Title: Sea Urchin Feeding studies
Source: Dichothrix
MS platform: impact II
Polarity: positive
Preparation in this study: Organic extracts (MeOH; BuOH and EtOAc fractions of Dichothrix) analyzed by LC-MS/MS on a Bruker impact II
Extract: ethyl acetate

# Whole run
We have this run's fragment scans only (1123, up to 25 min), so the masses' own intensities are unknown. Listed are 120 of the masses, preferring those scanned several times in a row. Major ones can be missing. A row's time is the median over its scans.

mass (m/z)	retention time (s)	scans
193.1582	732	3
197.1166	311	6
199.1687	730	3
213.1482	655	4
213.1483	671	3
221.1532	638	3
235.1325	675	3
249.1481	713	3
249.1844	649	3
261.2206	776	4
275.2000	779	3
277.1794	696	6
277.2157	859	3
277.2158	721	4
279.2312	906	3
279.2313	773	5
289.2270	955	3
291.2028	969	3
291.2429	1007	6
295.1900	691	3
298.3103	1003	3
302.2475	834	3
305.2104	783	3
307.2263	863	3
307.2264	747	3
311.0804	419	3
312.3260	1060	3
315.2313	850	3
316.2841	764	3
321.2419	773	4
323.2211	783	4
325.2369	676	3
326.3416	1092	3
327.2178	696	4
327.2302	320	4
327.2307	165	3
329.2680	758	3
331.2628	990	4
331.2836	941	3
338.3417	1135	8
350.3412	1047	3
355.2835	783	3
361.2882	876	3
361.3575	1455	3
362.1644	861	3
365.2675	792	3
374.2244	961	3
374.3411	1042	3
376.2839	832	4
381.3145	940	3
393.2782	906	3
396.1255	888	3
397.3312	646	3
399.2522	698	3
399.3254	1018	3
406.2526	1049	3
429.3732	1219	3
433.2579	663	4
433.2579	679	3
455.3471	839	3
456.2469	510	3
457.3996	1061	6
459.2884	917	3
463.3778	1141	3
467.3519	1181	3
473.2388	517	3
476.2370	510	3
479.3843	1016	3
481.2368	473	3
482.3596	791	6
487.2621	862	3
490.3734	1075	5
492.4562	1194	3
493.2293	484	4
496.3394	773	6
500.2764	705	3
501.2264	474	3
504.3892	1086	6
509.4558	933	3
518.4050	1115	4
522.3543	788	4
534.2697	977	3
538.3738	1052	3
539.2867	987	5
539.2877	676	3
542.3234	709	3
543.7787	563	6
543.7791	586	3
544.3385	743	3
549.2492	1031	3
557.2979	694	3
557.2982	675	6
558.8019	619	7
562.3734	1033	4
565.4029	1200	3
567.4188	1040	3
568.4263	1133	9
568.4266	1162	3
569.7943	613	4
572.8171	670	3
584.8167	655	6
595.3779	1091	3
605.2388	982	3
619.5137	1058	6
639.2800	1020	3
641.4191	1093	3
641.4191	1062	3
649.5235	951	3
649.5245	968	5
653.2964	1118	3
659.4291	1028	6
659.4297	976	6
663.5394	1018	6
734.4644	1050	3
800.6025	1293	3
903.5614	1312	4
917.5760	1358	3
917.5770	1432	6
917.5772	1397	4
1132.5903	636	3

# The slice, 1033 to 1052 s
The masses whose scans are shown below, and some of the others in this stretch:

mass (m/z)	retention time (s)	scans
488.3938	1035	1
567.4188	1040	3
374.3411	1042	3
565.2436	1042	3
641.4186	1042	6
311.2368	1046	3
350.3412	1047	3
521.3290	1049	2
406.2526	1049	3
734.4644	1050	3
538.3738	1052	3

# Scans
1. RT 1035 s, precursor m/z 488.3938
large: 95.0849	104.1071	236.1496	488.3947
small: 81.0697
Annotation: Ion formula probably C27H54NO6+.

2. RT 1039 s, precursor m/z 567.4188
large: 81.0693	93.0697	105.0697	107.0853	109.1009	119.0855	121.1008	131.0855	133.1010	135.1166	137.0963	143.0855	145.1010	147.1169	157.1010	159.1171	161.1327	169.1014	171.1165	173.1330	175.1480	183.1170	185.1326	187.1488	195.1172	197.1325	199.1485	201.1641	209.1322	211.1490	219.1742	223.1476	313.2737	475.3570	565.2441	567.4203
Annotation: Likely formula C40H54O2 ([M+H]+, ion C40H55O2+). Confidence 0.83. Class: Prenol lipids.
Peaks:
- 81.0693 = C6H9+
- 93.0697 = C7H9+
- 105.0697 = C8H9+
- 107.0853 = C8H11+
- 109.1009 = C8H13+
- 119.0855 = C9H11+
- 121.1008 = C9H13+
- 131.0855 = C10H11+
- 133.1010 = C10H13+
- 135.1166 = C10H15+
- 137.0963 = C9H13O+
- 143.0855 = C11H11+
- 145.1010 = C11H13+
- 147.1169 = C11H15+
- 157.1010 = C12H13+
- 159.1171 = C12H15+
- 161.1327 = C12H17+
- 169.1014 = C13H13+
- 171.1165 = C13H15+
- 175.1480 = C13H19+
- 183.1170 = C14H15+
- 185.1326 = C14H17+
- 195.1172 = C15H15+
- 197.1325 = C15H17+
- 199.1485 = C15H19+
- 201.1641 = C15H21+
- 209.1322 = C16H17+
- 219.1742 = C15H23O+
- 223.1476 = C17H19+
- 475.3570 = C33H47O2+
- 567.4203 = C40H55O2+ precursor

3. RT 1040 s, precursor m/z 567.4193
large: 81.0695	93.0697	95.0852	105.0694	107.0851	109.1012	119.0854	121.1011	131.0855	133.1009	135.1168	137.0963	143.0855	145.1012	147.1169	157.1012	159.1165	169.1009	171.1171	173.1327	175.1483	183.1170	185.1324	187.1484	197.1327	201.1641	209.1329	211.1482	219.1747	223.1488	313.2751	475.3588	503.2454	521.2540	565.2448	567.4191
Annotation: Likely formula C40H54O2 ([M+H]+, ion C40H55O2+). Confidence 0.82. Class: Prenol lipids.
Peaks:
- 81.0695 = C6H9+
- 93.0697 = C7H9+
- 95.0852 = C7H11+
- 105.0694 = C8H9+
- 107.0851 = C8H11+
- 109.1012 = C8H13+
- 119.0854 = C9H11+
- 121.1011 = C9H13+
- 131.0855 = C10H11+
- 133.1009 = C10H13+
- 135.1168 = C10H15+
- 137.0963 = C9H13O+
- 143.0855 = C11H11+
- 145.1012 = C11H13+
- 147.1169 = C11H15+
- 157.1012 = C12H13+
- 159.1165 = C12H15+
- 169.1009 = C13H13+
- 171.1171 = C13H15+
- 173.1327 = C13H17+
- 175.1483 = C13H19+
- 183.1170 = C14H15+
- 185.1324 = C14H17+
- 187.1484 = C14H19+
- 197.1327 = C15H17+
- 201.1641 = C15H21+
- 211.1482 = C16H19+
- 219.1747 = C15H23O+
- 567.4191 = C40H55O2+ precursor

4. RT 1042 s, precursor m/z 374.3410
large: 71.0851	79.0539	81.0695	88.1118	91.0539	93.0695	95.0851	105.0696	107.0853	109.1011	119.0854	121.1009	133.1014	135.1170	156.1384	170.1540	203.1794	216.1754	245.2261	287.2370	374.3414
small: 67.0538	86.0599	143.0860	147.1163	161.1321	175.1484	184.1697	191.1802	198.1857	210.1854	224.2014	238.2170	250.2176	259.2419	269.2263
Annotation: [M+H]+ of C25H43NO; a weak lead is N-butylhenicosa-5,8,11,14-tetraenamide, CCCCCCC=CCC=CCC=CCC=CCCCC(=O)NCCCC or something close to it. Confidence 0.52.
Peaks:
- 67.0538 = C5H7+
- 71.0851 = C5H11+
- 79.0539 = C6H7+
- 81.0695 = C6H9+
- 86.0599 = C4H8NO+
- 88.1118 = C5H14N+
- 91.0539 = C7H7+
- 93.0695 = C7H9+
- 95.0851 = C7H11+
- 105.0696 = C8H9+
- 107.0853 = C8H11+
- 109.1011 = C8H13+
- 119.0854 = C9H11+
- 121.1009 = C9H13+
- 133.1014 = C10H13+
- 135.1170 = C10H15+
- 143.0860 = C11H11+
- 147.1163 = C11H15+
- 156.1384 = C9H18NO+
- 161.1321 = C12H17+
- 170.1540 = C10H20NO+
- 175.1484 = C13H19+
- 184.1697 = C11H22NO+
- 203.1794 = C15H23+
- 210.1854 = C13H24NO+
- 245.2261 = C18H29+
- 259.2419 = C19H31+
- 287.2370 = C20H31O+
- 374.3414 = C25H44NO+ precursor

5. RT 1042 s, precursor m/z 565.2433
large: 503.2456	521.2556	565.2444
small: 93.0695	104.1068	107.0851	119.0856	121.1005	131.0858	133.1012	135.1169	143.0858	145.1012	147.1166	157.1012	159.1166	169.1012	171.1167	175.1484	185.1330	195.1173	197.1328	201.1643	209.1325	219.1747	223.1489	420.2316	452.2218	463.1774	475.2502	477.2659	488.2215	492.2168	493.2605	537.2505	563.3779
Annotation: Fragments with one fitting formula: 171.1167 C13H15+, 169.1012 C13H13+, 159.1166 C12H15+, 157.1012 C12H13+, 147.1166 C11H15+, 145.1012 C11H13+, 143.0858 C11H11+, 135.1169 C10H15+, 133.1012 C10H13+, 131.0858 C10H11+, 121.1005 C9H13+, 119.0856 C9H11+, 107.0851 C8H11+, 104.1068 C5H14NO+, 93.0695 C7H9+. Commonly read as 104.1068 (choline), though other structures fit.

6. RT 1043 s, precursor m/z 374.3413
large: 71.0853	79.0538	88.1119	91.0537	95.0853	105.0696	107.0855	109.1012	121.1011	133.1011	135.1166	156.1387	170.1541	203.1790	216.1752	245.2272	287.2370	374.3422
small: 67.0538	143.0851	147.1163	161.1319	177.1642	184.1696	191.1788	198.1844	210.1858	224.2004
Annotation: [M+H]+ of C25H43NO; a weak lead is N-butylhenicosa-5,8,11,14-tetraenamide, CCCCCCC=CCC=CCC=CCC=CCCCC(=O)NCCCC or something close to it. Confidence 0.52.
Peaks:
- 67.0538 = C5H7+
- 71.0853 = C5H11+
- 79.0538 = C6H7+
- 88.1119 = C5H14N+
- 91.0537 = C7H7+
- 95.0853 = C7H11+
- 105.0696 = C8H9+
- 107.0855 = C8H11+
- 109.1012 = C8H13+
- 121.1011 = C9H13+
- 133.1011 = C10H13+
- 135.1166 = C10H15+
- 143.0851 = C11H11+
- 147.1163 = C11H15+
- 156.1387 = C9H18NO+
- 161.1319 = C12H17+
- 170.1541 = C10H20NO+
- 177.1642 = C13H21+
- 184.1696 = C11H22NO+
- 191.1788 = C14H23+
- 198.1844 = C12H24NO+
- 203.1790 = C15H23+
- 224.2004 = C14H26NO+
- 287.2370 = C20H31O+
- 374.3422 = C25H44NO+ precursor

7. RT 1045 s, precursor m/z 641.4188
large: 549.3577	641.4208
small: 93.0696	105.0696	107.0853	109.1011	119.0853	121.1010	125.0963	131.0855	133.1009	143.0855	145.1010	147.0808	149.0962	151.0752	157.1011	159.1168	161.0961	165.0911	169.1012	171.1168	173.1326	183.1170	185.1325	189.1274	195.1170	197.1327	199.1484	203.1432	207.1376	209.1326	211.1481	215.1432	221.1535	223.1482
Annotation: The ion is C42H57O5+. Confidence 0.95. Class: Prenol lipids.
Peaks:
- 93.0696 = C7H9+
- 105.0696 = C8H9+
- 107.0853 = C8H11+
- 109.1011 = C8H13+
- 119.0853 = C9H11+
- 121.1010 = C9H13+
- 125.0963 = C8H13O+
- 131.0855 = C10H11+
- 133.1009 = C10H13+
- 143.0855 = C11H11+
- 145.1010 = C11H13+
- 147.0808 = C10H11O+
- 149.0962 = C10H13O+
- 151.0752 = C9H11O2+
- 157.1011 = C12H13+
- 159.1168 = C12H15+
- 161.0961 = C11H13O+
- 165.0911 = C10H13O2+
- 169.1012 = C13H13+
- 171.1168 = C13H15+
- 173.1326 = C13H17+
- 183.1170 = C14H15+
- 185.1325 = C14H17+
- 189.1274 = C13H17O+
- 195.1170 = C15H15+
- 197.1327 = C15H17+
- 199.1484 = C15H19+
- 203.1432 = C14H19O+
- 207.1376 = C13H19O2+
- 209.1326 = C16H17+
- 211.1481 = C16H19+
- 215.1432 = C15H19O+
- 221.1535 = C14H21O2+
- 223.1482 = C17H19+
- 549.3577 = C35H49O5+
- 641.4208 = C42H57O5+ precursor
Ranked candidates for C42H58O6 [M+H-H2O]+:
- 0.23 Fucoxanthin, CC(=O)OC1CC(C)(C)C(=C=CC(C)=CC=CC(C)=CC=CC=C(C)C=CC=C(C)C(=O)CC23OC2(C)CC(O)CC3(C)C)C(C)(O)C1
- 0.77 none of these

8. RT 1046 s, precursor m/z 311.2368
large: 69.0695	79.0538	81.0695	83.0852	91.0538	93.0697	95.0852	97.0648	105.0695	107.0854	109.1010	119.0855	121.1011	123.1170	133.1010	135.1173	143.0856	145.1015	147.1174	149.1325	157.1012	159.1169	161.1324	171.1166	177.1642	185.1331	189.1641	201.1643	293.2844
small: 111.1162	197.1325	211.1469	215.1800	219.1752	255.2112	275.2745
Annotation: The ion is C22H31O+. Confidence 0.99.
Peaks:
- 69.0695 = C5H9+
- 79.0538 = C6H7+
- 81.0695 = C6H9+
- 83.0852 = C6H11+
- 91.0538 = C7H7+
- 93.0697 = C7H9+
- 95.0852 = C7H11+
- 97.0648 = C6H9O+
- 105.0695 = C8H9+
- 107.0854 = C8H11+
- 109.1010 = C8H13+
- 111.1162 = C8H15+
- 119.0855 = C9H11+
- 121.1011 = C9H13+
- 123.1170 = C9H15+
- 133.1010 = C10H13+
- 135.1173 = C10H15+
- 143.0856 = C11H11+
- 145.1015 = C11H13+
- 147.1174 = C11H15+
- 149.1325 = C11H17+
- 157.1012 = C12H13+
- 159.1169 = C12H15+
- 161.1324 = C12H17+
- 171.1166 = C13H15+
- 177.1642 = C13H21+
- 189.1641 = C14H21+
- 197.1325 = C15H17+
- 211.1469 = C16H19+
Ranked candidates:
- 0.07 Desogestrel, C#CC1(O)CCC2C3CCC4=CCCCC4C3C(=C)CC21CC as [M+H]+
- 0.07 CC(C=CC=C(C)C1=CC2=C(C)CCCC2(C)CCC1)=CC=O as [M+H]+
- 0.06 CC(C=CC=C(C)C1=CC2=C(CCC1)CCCC2(C)C)=CC=O as [M+H]+
- 0.04 CC12Cc3cocc3CC1CCC1C2CCC2(C)C1CCC2(C)O as [M+H-H2O]+
- 0.76 none of these

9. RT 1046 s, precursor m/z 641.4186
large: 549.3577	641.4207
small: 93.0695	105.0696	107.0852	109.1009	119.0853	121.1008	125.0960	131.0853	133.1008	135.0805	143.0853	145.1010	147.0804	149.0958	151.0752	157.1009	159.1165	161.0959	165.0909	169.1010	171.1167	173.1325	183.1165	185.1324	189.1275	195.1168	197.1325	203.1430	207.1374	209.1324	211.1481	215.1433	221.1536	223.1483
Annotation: The ion is C42H57O5+. Confidence 0.95. Class: Prenol lipids.
Peaks:
- 93.0695 = C7H9+
- 105.0696 = C8H9+
- 107.0852 = C8H11+
- 109.1009 = C8H13+
- 119.0853 = C9H11+
- 121.1008 = C9H13+
- 125.0960 = C8H13O+
- 131.0853 = C10H11+
- 133.1008 = C10H13+
- 135.0805 = C9H11O+
- 143.0853 = C11H11+
- 145.1010 = C11H13+
- 147.0804 = C10H11O+
- 149.0958 = C10H13O+
- 151.0752 = C9H11O2+
- 157.1009 = C12H13+
- 159.1165 = C12H15+
- 161.0959 = C11H13O+
- 165.0909 = C10H13O2+
- 169.1010 = C13H13+
- 171.1167 = C13H15+
- 173.1325 = C13H17+
- 183.1165 = C14H15+
- 185.1324 = C14H17+
- 189.1275 = C13H17O+
- 195.1168 = C15H15+
- 197.1325 = C15H17+
- 203.1430 = C14H19O+
- 207.1374 = C13H19O2+
- 209.1324 = C16H17+
- 211.1481 = C16H19+
- 215.1433 = C15H19O+
- 221.1536 = C14H21O2+
- 223.1483 = C17H19+
- 549.3577 = C35H49O5+
- 641.4207 = C42H57O5+ precursor
Ranked candidates for C42H58O6 [M+H-H2O]+:
- 0.23 Fucoxanthin, CC(=O)OC1CC(C)(C)C(=C=CC(C)=CC=CC(C)=CC=CC=C(C)C=CC=C(C)C(=O)CC23OC2(C)CC(O)CC3(C)C)C(C)(O)C1
- 0.77 none of these

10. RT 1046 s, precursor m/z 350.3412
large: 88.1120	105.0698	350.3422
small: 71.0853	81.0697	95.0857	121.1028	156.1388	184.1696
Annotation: Formula C23H43NO ([M+H]+), rings plus double bonds: 3. No structure assigned.
Peaks:
- 71.0853 = C5H11+
- 81.0697 = C6H9+
- 88.1120 = C5H14N+
- 95.0857 = C7H11+
- 105.0698 = C8H9+
- 156.1388 = C9H18NO+
- 184.1696 = C11H22NO+
- 350.3422 = C23H44NO+ precursor

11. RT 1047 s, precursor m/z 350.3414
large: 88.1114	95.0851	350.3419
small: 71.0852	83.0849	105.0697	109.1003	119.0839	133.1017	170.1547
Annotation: [M+H]+ of C23H43NO; probably amylamine-C18:2, CCCCCC=CCC=CCCCCCCCC(=O)NCCCCC or a near isomer. Confidence 0.82. Class: Fatty Acyls.
Peaks:
- 71.0852 = C5H11+
- 83.0849 = C6H11+
- 88.1114 = C5H14N+
- 95.0851 = C7H11+
- 105.0697 = C8H9+
- 109.1003 = C8H13+
- 133.1017 = C10H13+
- 350.3419 = C23H44NO+ precursor
Ranked candidates for C23H43NO [M+H]+:
- 0.34 amylamine-C18:2, CCCCCC=CCC=CCCCCCCCC(=O)NCCCCC
- 0.66 none of these

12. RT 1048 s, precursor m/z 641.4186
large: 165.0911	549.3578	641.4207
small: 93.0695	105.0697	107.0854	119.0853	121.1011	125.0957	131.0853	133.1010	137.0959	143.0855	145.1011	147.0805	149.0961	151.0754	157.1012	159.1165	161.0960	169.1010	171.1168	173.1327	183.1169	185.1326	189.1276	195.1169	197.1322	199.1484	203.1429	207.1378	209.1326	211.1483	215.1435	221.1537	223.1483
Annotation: The ion is C42H57O5+. Confidence 0.95. Class: Prenol lipids.
Peaks:
- 93.0695 = C7H9+
- 105.0697 = C8H9+
- 107.0854 = C8H11+
- 119.0853 = C9H11+
- 121.1011 = C9H13+
- 125.0957 = C8H13O+
- 131.0853 = C10H11+
- 133.1010 = C10H13+
- 137.0959 = C9H13O+
- 143.0855 = C11H11+
- 145.1011 = C11H13+
- 147.0805 = C10H11O+
- 149.0961 = C10H13O+
- 151.0754 = C9H11O2+
- 157.1012 = C12H13+
- 159.1165 = C12H15+
- 161.0960 = C11H13O+
- 165.0911 = C10H13O2+
- 169.1010 = C13H13+
- 171.1168 = C13H15+
- 173.1327 = C13H17+
- 183.1169 = C14H15+
- 185.1326 = C14H17+
- 189.1276 = C13H17O+
- 195.1169 = C15H15+
- 197.1322 = C15H17+
- 199.1484 = C15H19+
- 203.1429 = C14H19O+
- 207.1378 = C13H19O2+
- 209.1326 = C16H17+
- 211.1483 = C16H19+
- 221.1537 = C14H21O2+
- 223.1483 = C17H19+
- 549.3578 = C35H49O5+
- 641.4207 = C42H57O5+ precursor
Ranked candidates for C42H58O6 [M+H-H2O]+:
- 0.23 Fucoxanthin, CC(=O)OC1CC(C)(C)C(=C=CC(C)=CC=CC(C)=CC=CC=C(C)C=CC=C(C)C(=O)CC23OC2(C)CC(O)CC3(C)C)C(C)(O)C1
- 0.77 none of these

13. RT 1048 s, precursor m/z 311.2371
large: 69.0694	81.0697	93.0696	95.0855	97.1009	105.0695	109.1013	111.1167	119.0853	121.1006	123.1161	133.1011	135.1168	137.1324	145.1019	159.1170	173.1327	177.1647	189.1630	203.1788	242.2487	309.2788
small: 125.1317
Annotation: The ion is C22H31O+. A better scan would help confirm this. Confidence 0.95.
Peaks:
- 69.0694 = C5H9+
- 81.0697 = C6H9+
- 93.0696 = C7H9+
- 95.0855 = C7H11+
- 97.1009 = C7H13+
- 105.0695 = C8H9+
- 109.1013 = C8H13+
- 111.1167 = C8H15+
- 119.0853 = C9H11+
- 121.1006 = C9H13+
- 123.1161 = C9H15+
- 125.1317 = C9H17+
- 133.1011 = C10H13+
- 135.1168 = C10H15+
- 137.1324 = C10H17+
- 159.1170 = C12H15+
- 173.1327 = C13H17+
- 189.1630 = C14H21+
- 203.1788 = C15H23+
Ranked candidates:
- 0.05 Desogestrel, C#CC1(O)CCC2C3CCC4=CCCCC4C3C(=C)CC21CC as [M+H]+
- 0.05 CC(C=CC=C(C)C1=CC2=C(C)CCCC2(C)CCC1)=CC=O as [M+H]+
- 0.05 CC(C=CC=C(C)C1=CC2=C(CCC1)CCCC2(C)C)=CC=O as [M+H]+
- 0.03 CC12Cc3cocc3CC1CCC1C2CCC2(C)C1CCC2(C)O as [M+H-H2O]+
- 0.82 none of these

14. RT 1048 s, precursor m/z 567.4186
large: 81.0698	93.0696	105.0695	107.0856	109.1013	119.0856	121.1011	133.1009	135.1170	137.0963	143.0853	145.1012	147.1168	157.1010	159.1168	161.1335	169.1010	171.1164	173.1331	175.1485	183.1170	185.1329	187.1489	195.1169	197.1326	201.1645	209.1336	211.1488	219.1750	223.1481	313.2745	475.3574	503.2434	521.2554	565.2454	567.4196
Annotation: Likely formula C40H54O2 ([M+H]+, ion C40H55O2+). Confidence 0.81. Class: Prenol lipids.
Peaks:
- 81.0698 = C6H9+
- 93.0696 = C7H9+
- 105.0695 = C8H9+
- 107.0856 = C8H11+
- 109.1013 = C8H13+
- 119.0856 = C9H11+
- 121.1011 = C9H13+
- 133.1009 = C10H13+
- 135.1170 = C10H15+
- 137.0963 = C9H13O+
- 143.0853 = C11H11+
- 145.1012 = C11H13+
- 147.1168 = C11H15+
- 157.1010 = C12H13+
- 159.1168 = C12H15+
- 169.1010 = C13H13+
- 171.1164 = C13H15+
- 175.1485 = C13H19+
- 183.1170 = C14H15+
- 185.1329 = C14H17+
- 195.1169 = C15H15+
- 197.1326 = C15H17+
- 223.1481 = C17H19+
- 475.3574 = C33H47O2+
- 567.4196 = C40H55O2+ precursor

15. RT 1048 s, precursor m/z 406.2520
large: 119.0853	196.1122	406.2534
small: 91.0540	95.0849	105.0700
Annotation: Likely diAMS, CC(C)(c1ccccc1)c1ccc(Nc2ccc(C(C)(C)c3ccccc3)cc2)cc1 (C30H31N, [M+H]+). Confidence 0.83. Class: Benzene and substituted derivatives.
Peaks:
- 91.0540 = C7H7+
- 119.0853 = C9H11+ from *C(C)(C)c1ccccc1
- 196.1122 = C14H14N+
- 406.2534 = C30H32N+ precursor
Ranked candidates for C30H31N [M+H]+:
- 0.83 diAMS, CC(C)(c1ccccc1)c1ccc(Nc2ccc(C(C)(C)c3ccccc3)cc2)cc1
- 0.17 none of these

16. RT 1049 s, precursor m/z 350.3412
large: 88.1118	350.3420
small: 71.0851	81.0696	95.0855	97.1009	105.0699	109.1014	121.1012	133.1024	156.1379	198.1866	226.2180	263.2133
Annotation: [M+H]+ of C23H43NO; probably amylamine-C18:2, CCCCCC=CCC=CCCCCCCCC(=O)NCCCCC or a near isomer. Confidence 0.80. Class: Fatty Acyls.
Peaks:
- 71.0851 = C5H11+
- 81.0696 = C6H9+
- 88.1118 = C5H14N+
- 95.0855 = C7H11+
- 97.1009 = C7H13+
- 105.0699 = C8H9+
- 109.1014 = C8H13+
- 121.1012 = C9H13+
- 156.1379 = C9H18NO+
- 350.3420 = C23H44NO+ precursor
Ranked candidates for C23H43NO [M+H]+:
- 0.33 amylamine-C18:2, CCCCCC=CCC=CCCCCCCCC(=O)NCCCCC
- 0.67 none of these

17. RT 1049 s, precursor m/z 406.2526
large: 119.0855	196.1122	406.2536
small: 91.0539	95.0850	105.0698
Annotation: Likely diAMS, CC(C)(c1ccccc1)c1ccc(Nc2ccc(C(C)(C)c3ccccc3)cc2)cc1 (C30H31N, [M+H]+). Confidence 0.83. Class: Benzene and substituted derivatives.
Peaks:
- 91.0539 = C7H7+
- 119.0855 = C9H11+ from *C(C)(C)c1ccccc1
- 196.1122 = C14H14N+
- 406.2536 = C30H32N+ precursor
Ranked candidates for C30H31N [M+H]+:
- 0.83 diAMS, CC(C)(c1ccccc1)c1ccc(Nc2ccc(C(C)(C)c3ccccc3)cc2)cc1
- 0.17 none of these

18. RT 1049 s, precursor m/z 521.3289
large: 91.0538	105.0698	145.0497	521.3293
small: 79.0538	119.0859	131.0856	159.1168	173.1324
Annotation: Fragments with one fitting formula: 131.0856 C10H11+, 105.0698 C8H9+, 91.0538 C7H7+, 79.0538 C6H7+.

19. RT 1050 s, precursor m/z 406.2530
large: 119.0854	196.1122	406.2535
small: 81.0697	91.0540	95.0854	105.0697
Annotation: Likely diAMS, CC(C)(c1ccccc1)c1ccc(Nc2ccc(C(C)(C)c3ccccc3)cc2)cc1 (C30H31N, [M+H]+). Confidence 0.83. Class: Benzene and substituted derivatives.
Peaks:
- 91.0540 = C7H7+
- 119.0854 = C9H11+ from *C(C)(C)c1ccccc1
- 196.1122 = C14H14N+
- 406.2535 = C30H32N+ precursor
Ranked candidates for C30H31N [M+H]+:
- 0.83 diAMS, CC(C)(c1ccccc1)c1ccc(Nc2ccc(C(C)(C)c3ccccc3)cc2)cc1
- 0.17 none of these

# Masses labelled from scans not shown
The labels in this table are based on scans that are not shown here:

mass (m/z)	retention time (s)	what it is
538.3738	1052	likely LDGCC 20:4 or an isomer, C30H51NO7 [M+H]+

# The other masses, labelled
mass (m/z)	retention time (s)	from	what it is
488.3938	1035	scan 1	tentatively C27H54NO6+
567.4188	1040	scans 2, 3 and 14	probably C40H54O2 [M+H]+
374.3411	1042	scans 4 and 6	tentatively N-butylhenicosa-5,8,11,14-tetraenamide or an isomer, C25H43NO [M+H]+
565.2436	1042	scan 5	not assigned
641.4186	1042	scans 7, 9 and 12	C42H57O5+
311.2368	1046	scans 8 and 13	C22H31O+
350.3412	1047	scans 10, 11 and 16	likely amylamine-C18:2 or an isomer, C23H43NO [M+H]+
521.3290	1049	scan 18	not assigned
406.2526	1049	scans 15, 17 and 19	likely diAMS, C30H31N [M+H]+, usually a lab contaminant
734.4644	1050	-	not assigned